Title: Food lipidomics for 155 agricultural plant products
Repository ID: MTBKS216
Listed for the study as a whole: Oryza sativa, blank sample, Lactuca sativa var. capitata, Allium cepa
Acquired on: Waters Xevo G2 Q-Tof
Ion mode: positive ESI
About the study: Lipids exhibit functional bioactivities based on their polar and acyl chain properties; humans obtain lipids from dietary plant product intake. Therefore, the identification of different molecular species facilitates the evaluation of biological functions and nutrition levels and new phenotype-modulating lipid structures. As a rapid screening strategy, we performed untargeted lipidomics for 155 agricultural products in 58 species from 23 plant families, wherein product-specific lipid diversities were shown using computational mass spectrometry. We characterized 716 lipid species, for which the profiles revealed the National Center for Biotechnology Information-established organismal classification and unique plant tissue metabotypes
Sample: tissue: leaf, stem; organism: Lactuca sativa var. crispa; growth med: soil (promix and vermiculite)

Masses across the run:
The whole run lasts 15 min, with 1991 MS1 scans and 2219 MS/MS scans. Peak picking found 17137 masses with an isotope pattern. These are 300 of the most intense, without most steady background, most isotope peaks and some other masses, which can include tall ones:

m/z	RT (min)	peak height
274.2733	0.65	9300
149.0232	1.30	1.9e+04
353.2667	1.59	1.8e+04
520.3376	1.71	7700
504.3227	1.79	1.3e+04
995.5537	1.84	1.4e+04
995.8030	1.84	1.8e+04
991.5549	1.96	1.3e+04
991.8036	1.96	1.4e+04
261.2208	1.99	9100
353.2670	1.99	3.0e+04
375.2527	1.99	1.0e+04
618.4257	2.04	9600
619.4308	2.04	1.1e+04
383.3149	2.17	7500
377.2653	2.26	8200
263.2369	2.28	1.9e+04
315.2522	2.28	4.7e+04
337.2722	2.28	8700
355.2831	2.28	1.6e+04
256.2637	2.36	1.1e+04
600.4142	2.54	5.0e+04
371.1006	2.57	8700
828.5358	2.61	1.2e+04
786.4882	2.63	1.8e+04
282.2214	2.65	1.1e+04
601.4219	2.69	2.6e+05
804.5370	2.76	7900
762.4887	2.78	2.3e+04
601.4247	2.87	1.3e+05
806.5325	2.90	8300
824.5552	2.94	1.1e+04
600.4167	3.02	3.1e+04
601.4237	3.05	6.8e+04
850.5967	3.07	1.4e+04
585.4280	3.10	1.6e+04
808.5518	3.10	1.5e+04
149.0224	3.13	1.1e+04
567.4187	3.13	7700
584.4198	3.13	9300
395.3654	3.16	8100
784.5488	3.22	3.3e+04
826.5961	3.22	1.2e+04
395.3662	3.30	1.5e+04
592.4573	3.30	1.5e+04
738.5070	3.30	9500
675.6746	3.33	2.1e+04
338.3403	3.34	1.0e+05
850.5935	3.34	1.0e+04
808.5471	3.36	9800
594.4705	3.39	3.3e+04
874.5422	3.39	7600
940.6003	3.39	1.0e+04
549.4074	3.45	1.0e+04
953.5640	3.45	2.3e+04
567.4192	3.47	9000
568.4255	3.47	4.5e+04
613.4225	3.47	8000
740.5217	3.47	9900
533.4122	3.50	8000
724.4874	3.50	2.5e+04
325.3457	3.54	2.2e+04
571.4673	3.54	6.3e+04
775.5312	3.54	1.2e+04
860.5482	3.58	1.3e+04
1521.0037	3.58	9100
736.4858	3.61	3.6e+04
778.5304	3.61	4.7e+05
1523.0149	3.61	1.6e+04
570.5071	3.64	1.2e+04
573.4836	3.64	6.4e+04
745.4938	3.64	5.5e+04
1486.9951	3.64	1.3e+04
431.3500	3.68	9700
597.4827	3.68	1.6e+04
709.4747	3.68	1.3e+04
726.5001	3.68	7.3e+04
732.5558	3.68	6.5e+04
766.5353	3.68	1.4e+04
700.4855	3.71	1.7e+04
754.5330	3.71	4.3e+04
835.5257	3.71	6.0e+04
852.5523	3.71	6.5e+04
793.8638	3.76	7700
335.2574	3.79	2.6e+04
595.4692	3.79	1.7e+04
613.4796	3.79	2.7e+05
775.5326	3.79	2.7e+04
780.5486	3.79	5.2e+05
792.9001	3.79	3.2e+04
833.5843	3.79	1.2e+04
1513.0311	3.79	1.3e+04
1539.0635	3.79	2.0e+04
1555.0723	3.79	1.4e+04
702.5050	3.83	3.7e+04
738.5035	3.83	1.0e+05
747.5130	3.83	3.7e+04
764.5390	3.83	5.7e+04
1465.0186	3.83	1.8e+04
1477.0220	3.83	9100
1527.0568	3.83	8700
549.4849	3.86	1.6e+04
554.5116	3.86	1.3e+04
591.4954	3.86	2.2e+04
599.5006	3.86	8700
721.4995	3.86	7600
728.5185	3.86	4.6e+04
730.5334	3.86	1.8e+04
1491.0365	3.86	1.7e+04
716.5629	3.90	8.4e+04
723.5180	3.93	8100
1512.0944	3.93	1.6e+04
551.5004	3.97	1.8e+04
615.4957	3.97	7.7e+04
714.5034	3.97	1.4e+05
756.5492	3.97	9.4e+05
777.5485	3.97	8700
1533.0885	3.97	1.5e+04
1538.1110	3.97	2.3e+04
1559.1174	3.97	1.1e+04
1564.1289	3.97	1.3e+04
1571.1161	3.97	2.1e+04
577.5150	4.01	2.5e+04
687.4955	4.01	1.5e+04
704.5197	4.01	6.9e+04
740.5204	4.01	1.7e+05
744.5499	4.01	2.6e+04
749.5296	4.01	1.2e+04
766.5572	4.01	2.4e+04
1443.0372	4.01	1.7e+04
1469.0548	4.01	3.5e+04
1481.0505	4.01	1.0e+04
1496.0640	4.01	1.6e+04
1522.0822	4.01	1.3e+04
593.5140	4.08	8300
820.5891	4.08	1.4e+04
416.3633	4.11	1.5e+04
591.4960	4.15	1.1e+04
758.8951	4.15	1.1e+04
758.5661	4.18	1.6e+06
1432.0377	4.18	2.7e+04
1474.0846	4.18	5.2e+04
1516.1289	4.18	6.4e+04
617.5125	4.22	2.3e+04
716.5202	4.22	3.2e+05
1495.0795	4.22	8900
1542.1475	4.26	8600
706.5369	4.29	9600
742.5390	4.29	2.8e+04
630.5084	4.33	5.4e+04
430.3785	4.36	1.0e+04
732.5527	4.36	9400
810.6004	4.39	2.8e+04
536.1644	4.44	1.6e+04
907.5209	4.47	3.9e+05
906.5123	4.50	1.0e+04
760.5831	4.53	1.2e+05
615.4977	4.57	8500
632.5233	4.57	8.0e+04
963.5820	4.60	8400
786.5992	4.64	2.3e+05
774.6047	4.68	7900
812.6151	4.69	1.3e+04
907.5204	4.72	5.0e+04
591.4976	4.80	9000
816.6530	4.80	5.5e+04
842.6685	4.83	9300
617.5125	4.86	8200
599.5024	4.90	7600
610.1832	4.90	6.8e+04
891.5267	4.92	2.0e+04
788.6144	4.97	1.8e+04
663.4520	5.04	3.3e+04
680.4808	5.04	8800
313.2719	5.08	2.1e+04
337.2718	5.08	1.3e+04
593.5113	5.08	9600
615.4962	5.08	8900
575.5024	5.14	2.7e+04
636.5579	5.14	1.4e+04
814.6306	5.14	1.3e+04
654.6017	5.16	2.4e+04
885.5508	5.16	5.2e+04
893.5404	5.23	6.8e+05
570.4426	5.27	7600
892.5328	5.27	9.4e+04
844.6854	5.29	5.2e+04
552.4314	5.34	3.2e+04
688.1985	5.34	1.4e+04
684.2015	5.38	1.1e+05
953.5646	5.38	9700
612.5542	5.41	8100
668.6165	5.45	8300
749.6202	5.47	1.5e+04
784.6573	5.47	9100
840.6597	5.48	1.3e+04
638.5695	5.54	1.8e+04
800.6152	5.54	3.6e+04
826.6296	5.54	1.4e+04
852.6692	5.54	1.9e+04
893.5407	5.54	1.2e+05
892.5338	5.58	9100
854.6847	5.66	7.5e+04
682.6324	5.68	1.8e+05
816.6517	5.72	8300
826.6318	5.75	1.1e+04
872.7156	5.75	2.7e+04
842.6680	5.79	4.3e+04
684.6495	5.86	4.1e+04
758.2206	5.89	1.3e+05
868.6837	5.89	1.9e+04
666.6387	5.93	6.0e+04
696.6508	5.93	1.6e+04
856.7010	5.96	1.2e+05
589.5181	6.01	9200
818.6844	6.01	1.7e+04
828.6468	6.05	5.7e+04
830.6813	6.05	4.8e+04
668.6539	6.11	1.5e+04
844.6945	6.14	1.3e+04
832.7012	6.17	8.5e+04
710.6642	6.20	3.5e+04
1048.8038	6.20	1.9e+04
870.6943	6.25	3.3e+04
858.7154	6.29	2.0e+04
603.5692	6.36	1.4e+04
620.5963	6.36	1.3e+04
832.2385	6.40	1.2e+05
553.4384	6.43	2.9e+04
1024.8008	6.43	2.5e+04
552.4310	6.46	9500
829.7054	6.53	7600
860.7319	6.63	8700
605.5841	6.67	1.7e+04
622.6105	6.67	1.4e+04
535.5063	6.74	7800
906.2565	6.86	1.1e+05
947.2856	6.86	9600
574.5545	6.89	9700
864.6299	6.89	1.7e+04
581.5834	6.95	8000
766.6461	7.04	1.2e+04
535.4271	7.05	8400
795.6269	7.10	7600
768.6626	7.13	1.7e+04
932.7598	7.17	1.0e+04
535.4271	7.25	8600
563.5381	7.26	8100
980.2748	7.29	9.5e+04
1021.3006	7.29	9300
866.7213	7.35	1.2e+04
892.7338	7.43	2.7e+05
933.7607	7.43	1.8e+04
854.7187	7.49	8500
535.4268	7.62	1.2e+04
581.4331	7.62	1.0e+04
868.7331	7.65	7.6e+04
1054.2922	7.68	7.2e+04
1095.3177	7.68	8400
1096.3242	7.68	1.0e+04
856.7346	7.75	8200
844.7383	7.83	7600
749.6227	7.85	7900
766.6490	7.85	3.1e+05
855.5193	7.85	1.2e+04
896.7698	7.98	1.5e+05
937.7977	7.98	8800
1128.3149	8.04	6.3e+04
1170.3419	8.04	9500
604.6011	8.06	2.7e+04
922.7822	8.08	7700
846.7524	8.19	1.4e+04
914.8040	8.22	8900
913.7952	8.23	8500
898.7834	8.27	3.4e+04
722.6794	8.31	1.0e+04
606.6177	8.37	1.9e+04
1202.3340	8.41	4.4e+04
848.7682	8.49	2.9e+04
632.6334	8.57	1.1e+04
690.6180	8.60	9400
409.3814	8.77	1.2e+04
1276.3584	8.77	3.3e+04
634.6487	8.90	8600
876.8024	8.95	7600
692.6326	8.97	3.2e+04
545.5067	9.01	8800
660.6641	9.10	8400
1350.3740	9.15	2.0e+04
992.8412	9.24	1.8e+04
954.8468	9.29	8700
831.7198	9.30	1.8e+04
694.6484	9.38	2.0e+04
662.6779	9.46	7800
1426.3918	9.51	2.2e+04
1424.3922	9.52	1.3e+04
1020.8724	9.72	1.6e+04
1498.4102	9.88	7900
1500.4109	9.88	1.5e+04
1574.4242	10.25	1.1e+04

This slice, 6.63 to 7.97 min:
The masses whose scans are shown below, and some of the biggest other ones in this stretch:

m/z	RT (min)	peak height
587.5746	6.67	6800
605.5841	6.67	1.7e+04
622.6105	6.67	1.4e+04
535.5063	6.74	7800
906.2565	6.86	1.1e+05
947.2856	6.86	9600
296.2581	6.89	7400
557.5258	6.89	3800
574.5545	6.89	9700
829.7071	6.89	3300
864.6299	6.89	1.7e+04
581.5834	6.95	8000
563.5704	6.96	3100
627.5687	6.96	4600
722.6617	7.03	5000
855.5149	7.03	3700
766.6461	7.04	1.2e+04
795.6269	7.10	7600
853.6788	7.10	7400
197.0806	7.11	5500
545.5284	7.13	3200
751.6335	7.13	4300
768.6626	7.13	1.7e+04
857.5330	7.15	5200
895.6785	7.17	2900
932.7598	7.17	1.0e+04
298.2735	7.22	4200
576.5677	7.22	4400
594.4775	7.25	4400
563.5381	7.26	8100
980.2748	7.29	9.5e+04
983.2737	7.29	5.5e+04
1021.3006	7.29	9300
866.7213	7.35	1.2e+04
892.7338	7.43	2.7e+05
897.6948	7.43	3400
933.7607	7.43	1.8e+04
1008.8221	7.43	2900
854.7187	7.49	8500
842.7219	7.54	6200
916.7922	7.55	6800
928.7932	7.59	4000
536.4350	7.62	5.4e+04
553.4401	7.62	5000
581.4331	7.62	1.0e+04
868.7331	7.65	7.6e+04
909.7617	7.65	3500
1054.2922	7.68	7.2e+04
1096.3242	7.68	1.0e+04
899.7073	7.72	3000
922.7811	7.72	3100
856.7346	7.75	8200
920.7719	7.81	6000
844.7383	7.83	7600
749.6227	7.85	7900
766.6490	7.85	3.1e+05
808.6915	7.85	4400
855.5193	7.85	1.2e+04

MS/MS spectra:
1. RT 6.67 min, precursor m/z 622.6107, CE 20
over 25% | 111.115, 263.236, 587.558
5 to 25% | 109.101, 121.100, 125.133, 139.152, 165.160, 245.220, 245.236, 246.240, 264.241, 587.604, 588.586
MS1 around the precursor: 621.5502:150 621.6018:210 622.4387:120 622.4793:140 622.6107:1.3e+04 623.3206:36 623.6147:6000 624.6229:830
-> Ion formula probably C40H80NO3+.

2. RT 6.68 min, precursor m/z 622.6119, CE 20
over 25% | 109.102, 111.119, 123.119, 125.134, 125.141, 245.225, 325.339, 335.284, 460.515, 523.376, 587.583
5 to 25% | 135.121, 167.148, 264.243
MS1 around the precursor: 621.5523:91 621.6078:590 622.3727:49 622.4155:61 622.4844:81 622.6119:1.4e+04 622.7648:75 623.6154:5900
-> Ion formula probably C40H80NO3+. Much of the strong signal is not assigned to this ion.

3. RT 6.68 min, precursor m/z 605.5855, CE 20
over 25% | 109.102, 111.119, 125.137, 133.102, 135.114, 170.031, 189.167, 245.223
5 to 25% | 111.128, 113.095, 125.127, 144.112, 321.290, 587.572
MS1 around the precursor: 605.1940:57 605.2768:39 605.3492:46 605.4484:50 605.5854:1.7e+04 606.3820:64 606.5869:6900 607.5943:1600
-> Appears at about the same time as scan 1, and the two masses fit one molecule, C40H76O3, as [M+NH4]+ there and [M+H]+ here. The ion is then C40H77O3+.

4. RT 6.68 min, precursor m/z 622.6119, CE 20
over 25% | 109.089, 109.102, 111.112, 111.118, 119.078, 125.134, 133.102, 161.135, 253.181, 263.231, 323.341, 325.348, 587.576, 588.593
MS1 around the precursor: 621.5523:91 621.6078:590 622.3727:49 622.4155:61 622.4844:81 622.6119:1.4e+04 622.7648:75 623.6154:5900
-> Neutral losses: H2O + NH3 to 587.576. Fragments with one fitting formula: 133.102 C10H13+, 125.134 C9H17+, 109.102 C8H13+. No formula scored well. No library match.

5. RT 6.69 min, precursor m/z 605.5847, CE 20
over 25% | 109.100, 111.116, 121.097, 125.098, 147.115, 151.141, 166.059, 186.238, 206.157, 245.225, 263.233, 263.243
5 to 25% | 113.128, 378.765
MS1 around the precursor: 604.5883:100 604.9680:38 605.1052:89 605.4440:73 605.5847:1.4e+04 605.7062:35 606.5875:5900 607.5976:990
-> Appears at about the same time as scan 1, and the two masses fit one molecule, C40H76O3, as [M+NH4]+ there and [M+H]+ here. Without that clue: Fragments with one fitting formula: 111.116 C8H15+. No formula scored well. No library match.

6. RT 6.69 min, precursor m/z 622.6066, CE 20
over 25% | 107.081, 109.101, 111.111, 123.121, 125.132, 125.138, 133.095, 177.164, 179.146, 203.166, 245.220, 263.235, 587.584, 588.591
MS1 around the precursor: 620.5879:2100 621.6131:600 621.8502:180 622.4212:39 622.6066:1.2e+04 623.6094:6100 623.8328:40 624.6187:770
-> Fragments with one fitting formula: 125.132 C9H17+, 109.101 C8H13+, 107.081 C3H11N2O2+. No formula scored well. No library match.

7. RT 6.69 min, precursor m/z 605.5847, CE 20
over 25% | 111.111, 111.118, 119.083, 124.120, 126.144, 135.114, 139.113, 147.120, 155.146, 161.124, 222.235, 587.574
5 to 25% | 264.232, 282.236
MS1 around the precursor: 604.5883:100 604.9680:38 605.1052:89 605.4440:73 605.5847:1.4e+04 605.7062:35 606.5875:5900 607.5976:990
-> Comes out with scan 1, and the two masses fit one molecule, C40H76O3, as [M+NH4]+ there and [M+H]+ here. From this scan alone: Neutral losses: H2O to 587.574. Fragments with one fitting formula: 139.113 C9H15O+. No formula scored well. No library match.

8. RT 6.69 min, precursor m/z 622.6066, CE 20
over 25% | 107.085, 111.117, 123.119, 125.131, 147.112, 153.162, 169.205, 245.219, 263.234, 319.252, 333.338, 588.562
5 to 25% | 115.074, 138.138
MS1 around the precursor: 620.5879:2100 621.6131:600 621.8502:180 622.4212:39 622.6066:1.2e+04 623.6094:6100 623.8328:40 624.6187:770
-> Fragments with one fitting formula: 125.131 C9H17+, 111.117 C8H15+. No formula scored well. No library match.

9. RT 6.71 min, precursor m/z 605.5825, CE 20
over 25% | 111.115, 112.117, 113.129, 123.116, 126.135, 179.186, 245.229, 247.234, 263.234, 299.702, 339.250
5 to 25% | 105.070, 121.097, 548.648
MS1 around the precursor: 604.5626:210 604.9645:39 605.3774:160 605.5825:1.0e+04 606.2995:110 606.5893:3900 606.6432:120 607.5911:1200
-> Comes out with scan 1, and together they fit one molecule, C40H76O3, as [M+NH4]+ there and [M+H]+ here. From this scan alone: Fragments with one fitting formula: 121.097 C4H13N2O2+, 105.070 C8H9+. No formula scored well. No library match.

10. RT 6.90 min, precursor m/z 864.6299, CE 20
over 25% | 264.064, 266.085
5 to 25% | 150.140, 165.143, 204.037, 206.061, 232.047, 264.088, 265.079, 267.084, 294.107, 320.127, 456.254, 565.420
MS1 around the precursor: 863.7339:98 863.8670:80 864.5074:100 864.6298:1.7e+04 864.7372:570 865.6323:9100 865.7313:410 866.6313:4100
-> No formula scored well. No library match.

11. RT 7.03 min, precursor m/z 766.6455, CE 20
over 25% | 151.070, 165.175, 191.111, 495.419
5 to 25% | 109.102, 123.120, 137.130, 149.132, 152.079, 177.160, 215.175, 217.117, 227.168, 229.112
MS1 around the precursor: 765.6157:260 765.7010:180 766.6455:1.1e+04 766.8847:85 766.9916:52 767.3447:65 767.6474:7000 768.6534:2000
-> Fragments with one fitting formula: 149.132 C11H17+, 109.102 C8H13+. No formula scored well. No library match.

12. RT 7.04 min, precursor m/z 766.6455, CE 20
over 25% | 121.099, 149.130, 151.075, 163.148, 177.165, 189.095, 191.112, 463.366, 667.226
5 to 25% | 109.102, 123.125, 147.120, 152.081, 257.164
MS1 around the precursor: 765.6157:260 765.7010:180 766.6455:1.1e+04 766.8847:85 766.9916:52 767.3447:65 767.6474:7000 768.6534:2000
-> Fragments with one fitting formula: 163.148 C12H19+, 109.102 C8H13+. No formula scored well. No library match.

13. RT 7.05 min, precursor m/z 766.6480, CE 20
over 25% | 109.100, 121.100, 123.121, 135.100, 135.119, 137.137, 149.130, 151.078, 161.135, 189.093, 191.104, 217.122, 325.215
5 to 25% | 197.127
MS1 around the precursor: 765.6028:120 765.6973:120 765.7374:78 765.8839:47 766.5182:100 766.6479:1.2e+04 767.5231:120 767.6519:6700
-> No formula scored well. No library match.

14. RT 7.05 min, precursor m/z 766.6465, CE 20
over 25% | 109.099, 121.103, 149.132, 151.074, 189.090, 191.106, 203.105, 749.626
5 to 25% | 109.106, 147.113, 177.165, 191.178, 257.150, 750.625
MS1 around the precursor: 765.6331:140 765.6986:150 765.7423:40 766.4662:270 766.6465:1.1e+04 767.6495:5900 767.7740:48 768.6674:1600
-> Neutral losses: NH3 to 749.626. Fragments with one fitting formula: 149.132 C11H17+. No formula scored well. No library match.

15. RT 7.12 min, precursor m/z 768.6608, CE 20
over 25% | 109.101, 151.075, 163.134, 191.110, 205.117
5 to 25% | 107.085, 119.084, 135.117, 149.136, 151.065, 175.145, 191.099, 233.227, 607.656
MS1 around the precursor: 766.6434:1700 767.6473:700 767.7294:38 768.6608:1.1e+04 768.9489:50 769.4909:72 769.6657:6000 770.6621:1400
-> Ion formula probably C53H86NO2+. This scan alone may not settle the call. Much of the strong signal is not assigned to this ion.

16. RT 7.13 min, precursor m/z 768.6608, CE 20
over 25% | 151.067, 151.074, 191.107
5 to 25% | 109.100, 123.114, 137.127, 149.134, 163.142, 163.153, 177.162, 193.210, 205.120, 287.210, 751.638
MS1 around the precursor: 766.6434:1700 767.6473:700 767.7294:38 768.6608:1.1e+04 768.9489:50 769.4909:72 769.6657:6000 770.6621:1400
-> Ion formula probably C53H86NO2+. This scan alone may not settle the call.
Assigned peaks: m/z 109.100 C8H13+; m/z 149.134 C11H17+; m/z 151.074 C9H11O2+; m/z 191.107 C12H15O2+; m/z 751.638 C53H83O2+ loss of NH3

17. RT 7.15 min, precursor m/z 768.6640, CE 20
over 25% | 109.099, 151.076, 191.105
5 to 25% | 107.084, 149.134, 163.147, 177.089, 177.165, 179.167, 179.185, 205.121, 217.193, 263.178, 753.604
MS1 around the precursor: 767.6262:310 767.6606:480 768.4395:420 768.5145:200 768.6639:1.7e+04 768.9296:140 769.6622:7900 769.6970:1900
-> Ion formula probably C53H86NO2+. This scan alone may not settle the call.
Assigned peaks: m/z 107.084 C8H11+; m/z 149.134 C11H17+; m/z 151.076 C9H11O2+; m/z 163.147 C12H19+; m/z 177.165 C13H21+; m/z 205.121 C13H17O2+; m/z 263.178 C20H23+

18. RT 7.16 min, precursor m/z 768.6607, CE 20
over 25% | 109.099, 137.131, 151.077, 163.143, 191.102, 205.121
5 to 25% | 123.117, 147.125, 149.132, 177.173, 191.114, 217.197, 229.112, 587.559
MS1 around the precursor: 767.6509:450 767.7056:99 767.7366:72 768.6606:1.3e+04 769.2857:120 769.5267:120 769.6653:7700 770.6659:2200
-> Ion formula probably C53H86NO2+. This scan alone may not settle the call.
Assigned peaks: m/z 123.117 C9H15+; m/z 149.132 C11H17+; m/z 151.077 C9H11O2+; m/z 205.121 C13H17O2+; m/z 217.197 C16H25+; m/z 587.559 C43H71+ loss of C10H15NO2

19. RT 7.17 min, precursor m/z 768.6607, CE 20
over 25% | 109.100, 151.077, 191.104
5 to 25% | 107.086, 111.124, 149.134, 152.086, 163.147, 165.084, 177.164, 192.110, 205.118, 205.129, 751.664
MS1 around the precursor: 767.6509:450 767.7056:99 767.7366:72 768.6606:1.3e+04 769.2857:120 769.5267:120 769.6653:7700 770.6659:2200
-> Ion formula probably C53H86NO2+. This scan alone may not settle the call.
Assigned peaks: m/z 107.086 C8H11+; m/z 109.100 C8H13+; m/z 151.077 C9H11O2+; m/z 163.147 C12H19+; m/z 177.164 C13H21+

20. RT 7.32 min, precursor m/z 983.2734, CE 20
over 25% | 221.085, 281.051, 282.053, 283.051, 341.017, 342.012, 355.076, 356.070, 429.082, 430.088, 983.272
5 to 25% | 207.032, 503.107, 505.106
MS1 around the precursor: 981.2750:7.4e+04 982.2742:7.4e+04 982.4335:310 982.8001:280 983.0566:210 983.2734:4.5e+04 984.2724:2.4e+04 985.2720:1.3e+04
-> Likely siloxane background ion.

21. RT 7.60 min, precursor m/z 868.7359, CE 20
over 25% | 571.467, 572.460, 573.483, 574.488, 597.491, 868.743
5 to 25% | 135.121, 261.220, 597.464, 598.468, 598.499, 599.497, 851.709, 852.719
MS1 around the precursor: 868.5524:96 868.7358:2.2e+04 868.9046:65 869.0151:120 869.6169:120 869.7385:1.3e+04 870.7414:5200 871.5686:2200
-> The ion is C55H98NO6+. This scan alone may not settle the call.

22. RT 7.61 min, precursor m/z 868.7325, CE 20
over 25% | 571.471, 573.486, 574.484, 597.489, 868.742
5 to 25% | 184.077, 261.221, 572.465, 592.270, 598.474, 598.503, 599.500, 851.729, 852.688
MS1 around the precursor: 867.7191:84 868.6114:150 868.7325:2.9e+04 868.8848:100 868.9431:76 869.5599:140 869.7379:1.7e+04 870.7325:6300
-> The ion is C55H98NO6+. Class: Glycerolipids. This scan alone may not settle the call.
Assigned peaks: m/z 261.221 C18H29O+; m/z 571.471 C37H63O4+; m/z 572.465 C36H62NO4+; m/z 573.486 C37H65O4+; m/z 574.484 C36H64NO4+; m/z 597.489 C39H65O4+; m/z 598.503 C35H68NO6+; m/z 599.500 C39H67O4+; m/z 868.742 C55H98NO6+ precursor

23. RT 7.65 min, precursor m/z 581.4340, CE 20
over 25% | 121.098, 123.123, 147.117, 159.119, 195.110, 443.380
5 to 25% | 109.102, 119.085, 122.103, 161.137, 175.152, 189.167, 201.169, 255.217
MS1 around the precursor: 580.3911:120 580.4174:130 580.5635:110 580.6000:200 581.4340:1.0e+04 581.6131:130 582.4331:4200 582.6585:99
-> Ion formula probably C41H57O2+. This scan alone may not settle the call. Much of the strong signal is not assigned to this ion.

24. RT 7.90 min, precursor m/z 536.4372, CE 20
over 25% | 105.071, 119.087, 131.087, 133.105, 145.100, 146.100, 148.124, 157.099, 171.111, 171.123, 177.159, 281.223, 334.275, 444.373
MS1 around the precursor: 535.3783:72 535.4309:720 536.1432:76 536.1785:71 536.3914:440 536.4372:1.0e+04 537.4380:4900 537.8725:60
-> Fragments with one fitting formula: 131.087 C10H11+. No formula scored well. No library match.

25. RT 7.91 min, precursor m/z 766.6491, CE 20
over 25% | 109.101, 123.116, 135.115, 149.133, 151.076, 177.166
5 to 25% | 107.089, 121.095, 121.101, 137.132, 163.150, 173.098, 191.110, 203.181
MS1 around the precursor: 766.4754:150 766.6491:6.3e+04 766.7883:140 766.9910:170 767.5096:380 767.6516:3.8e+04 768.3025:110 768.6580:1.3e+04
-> C53H84NO2+; most likely C53H80O2 as [M+NH4]+. No structure assigned.
Ranked candidates for C53H80O2 [M+NH4]+: Plastoquinone, CC(C)=CCCC(C)=CCCC(C)=CCCC(C)=CCCC(C)=CCCC(C)=CCCC(C)=CCCC(C)=CCCC(C)=CCC1=CC(=O)C(C)=C(C)C1=O 46%; CC(C)=CCCC(C)=CCCC(C)=CCCC(C)=CCCC(C)=CCCC=C(C)CCC(C)=CCCC(C)=CCCC(C)=CCC1=CC(=O)C(C)=C(C)C1=O 4%; something else 50%
Assigned peaks: m/z 109.101 C8H13+; m/z 121.101 C9H13+; m/z 123.116 C9H15+; m/z 137.132 C10H17+; m/z 149.133 C11H17+; m/z 151.076 C9H11O2+; m/z 203.181 C15H23+

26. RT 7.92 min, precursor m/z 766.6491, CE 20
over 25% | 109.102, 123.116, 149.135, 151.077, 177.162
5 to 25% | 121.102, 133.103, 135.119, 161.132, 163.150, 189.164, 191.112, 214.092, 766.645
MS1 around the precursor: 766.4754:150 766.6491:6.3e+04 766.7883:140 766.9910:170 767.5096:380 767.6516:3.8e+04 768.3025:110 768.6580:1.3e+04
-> Ion formula probably C53H84NO2+. This scan alone may not settle the call. Much of the strong signal is not assigned to this ion.

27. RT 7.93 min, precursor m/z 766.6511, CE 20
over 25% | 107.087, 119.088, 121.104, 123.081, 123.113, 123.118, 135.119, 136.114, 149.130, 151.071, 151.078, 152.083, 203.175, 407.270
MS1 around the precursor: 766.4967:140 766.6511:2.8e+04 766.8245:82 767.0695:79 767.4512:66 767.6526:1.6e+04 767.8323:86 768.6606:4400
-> Ion formula probably C53H84NO2+. This scan alone may not settle the call. Much of the strong signal is not assigned to this ion.

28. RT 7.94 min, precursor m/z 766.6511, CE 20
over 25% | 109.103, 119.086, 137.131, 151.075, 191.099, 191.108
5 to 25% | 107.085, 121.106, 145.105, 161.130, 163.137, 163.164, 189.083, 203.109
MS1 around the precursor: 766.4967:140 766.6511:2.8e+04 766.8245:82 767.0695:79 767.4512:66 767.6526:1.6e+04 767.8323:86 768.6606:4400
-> Ion formula probably C53H84NO2+. This scan alone may not settle the call. Much of the strong signal is not assigned to this ion.

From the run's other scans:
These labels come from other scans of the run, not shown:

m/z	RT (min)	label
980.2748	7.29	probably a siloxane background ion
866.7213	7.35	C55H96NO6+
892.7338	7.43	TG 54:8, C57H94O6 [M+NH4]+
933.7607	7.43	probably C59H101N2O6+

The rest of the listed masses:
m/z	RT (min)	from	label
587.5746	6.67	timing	probably [M+H-H2O]+ of the molecule that gives 605.5841 (tentatively C40H76O3)
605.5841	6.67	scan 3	tentatively C40H77O3+ (the spectrum may be mixed), which with 622.6105 and 587.5746 fits [M+H]+ of C40H76O3
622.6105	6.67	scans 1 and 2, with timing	probably [M+NH4]+ of the molecule that gives 605.5841 (tentatively C40H76O3)
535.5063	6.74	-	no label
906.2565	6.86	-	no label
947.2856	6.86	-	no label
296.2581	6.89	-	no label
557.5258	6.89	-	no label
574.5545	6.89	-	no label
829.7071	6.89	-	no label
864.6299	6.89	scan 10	no label
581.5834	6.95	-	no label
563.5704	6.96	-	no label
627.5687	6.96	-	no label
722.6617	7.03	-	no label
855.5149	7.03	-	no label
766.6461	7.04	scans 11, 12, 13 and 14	no label
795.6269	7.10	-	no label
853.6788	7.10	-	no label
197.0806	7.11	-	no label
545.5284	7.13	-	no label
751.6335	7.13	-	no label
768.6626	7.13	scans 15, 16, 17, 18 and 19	tentatively C53H86NO2+ (the spectrum may be mixed)
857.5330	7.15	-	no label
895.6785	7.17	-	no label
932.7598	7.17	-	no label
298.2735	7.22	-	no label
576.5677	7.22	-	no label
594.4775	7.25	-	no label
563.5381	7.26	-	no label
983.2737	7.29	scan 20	probably a siloxane background ion
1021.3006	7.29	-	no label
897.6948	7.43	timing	probably [M+Na]+ of the molecule that gives 892.7338 (TG 54:8)
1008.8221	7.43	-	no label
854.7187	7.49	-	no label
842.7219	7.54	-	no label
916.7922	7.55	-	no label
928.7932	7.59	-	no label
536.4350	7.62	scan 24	no label
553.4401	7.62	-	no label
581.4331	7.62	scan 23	tentatively C41H57O2+ (the spectrum may be mixed)
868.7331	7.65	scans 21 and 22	probably C55H98NO6+
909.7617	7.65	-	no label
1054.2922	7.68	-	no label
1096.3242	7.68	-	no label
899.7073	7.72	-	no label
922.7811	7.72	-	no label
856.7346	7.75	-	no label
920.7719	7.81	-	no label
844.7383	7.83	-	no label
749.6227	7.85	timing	probably [M+H]+ of the molecule that gives 766.6490 (C53H80O2)
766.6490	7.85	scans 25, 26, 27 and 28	probably C53H80O2 [M+NH4]+
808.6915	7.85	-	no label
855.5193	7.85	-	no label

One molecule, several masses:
- At 6.67 min, 3 masses probably come from one molecule, C40H76O3: 605.5841 [M+H]+, 622.6105 [M+NH4]+ and 587.5746 [M+H-H2O]+.
- At 7.43 min, 2 masses probably come from one molecule, TG 54:8 (C57H94O6): 892.7338 [M+NH4]+ and 897.6948 [M+Na]+.
- At 7.85 min, 2 masses probably come from one molecule, C53H80O2: 766.6490 [M+NH4]+ and 749.6227 [M+H]+.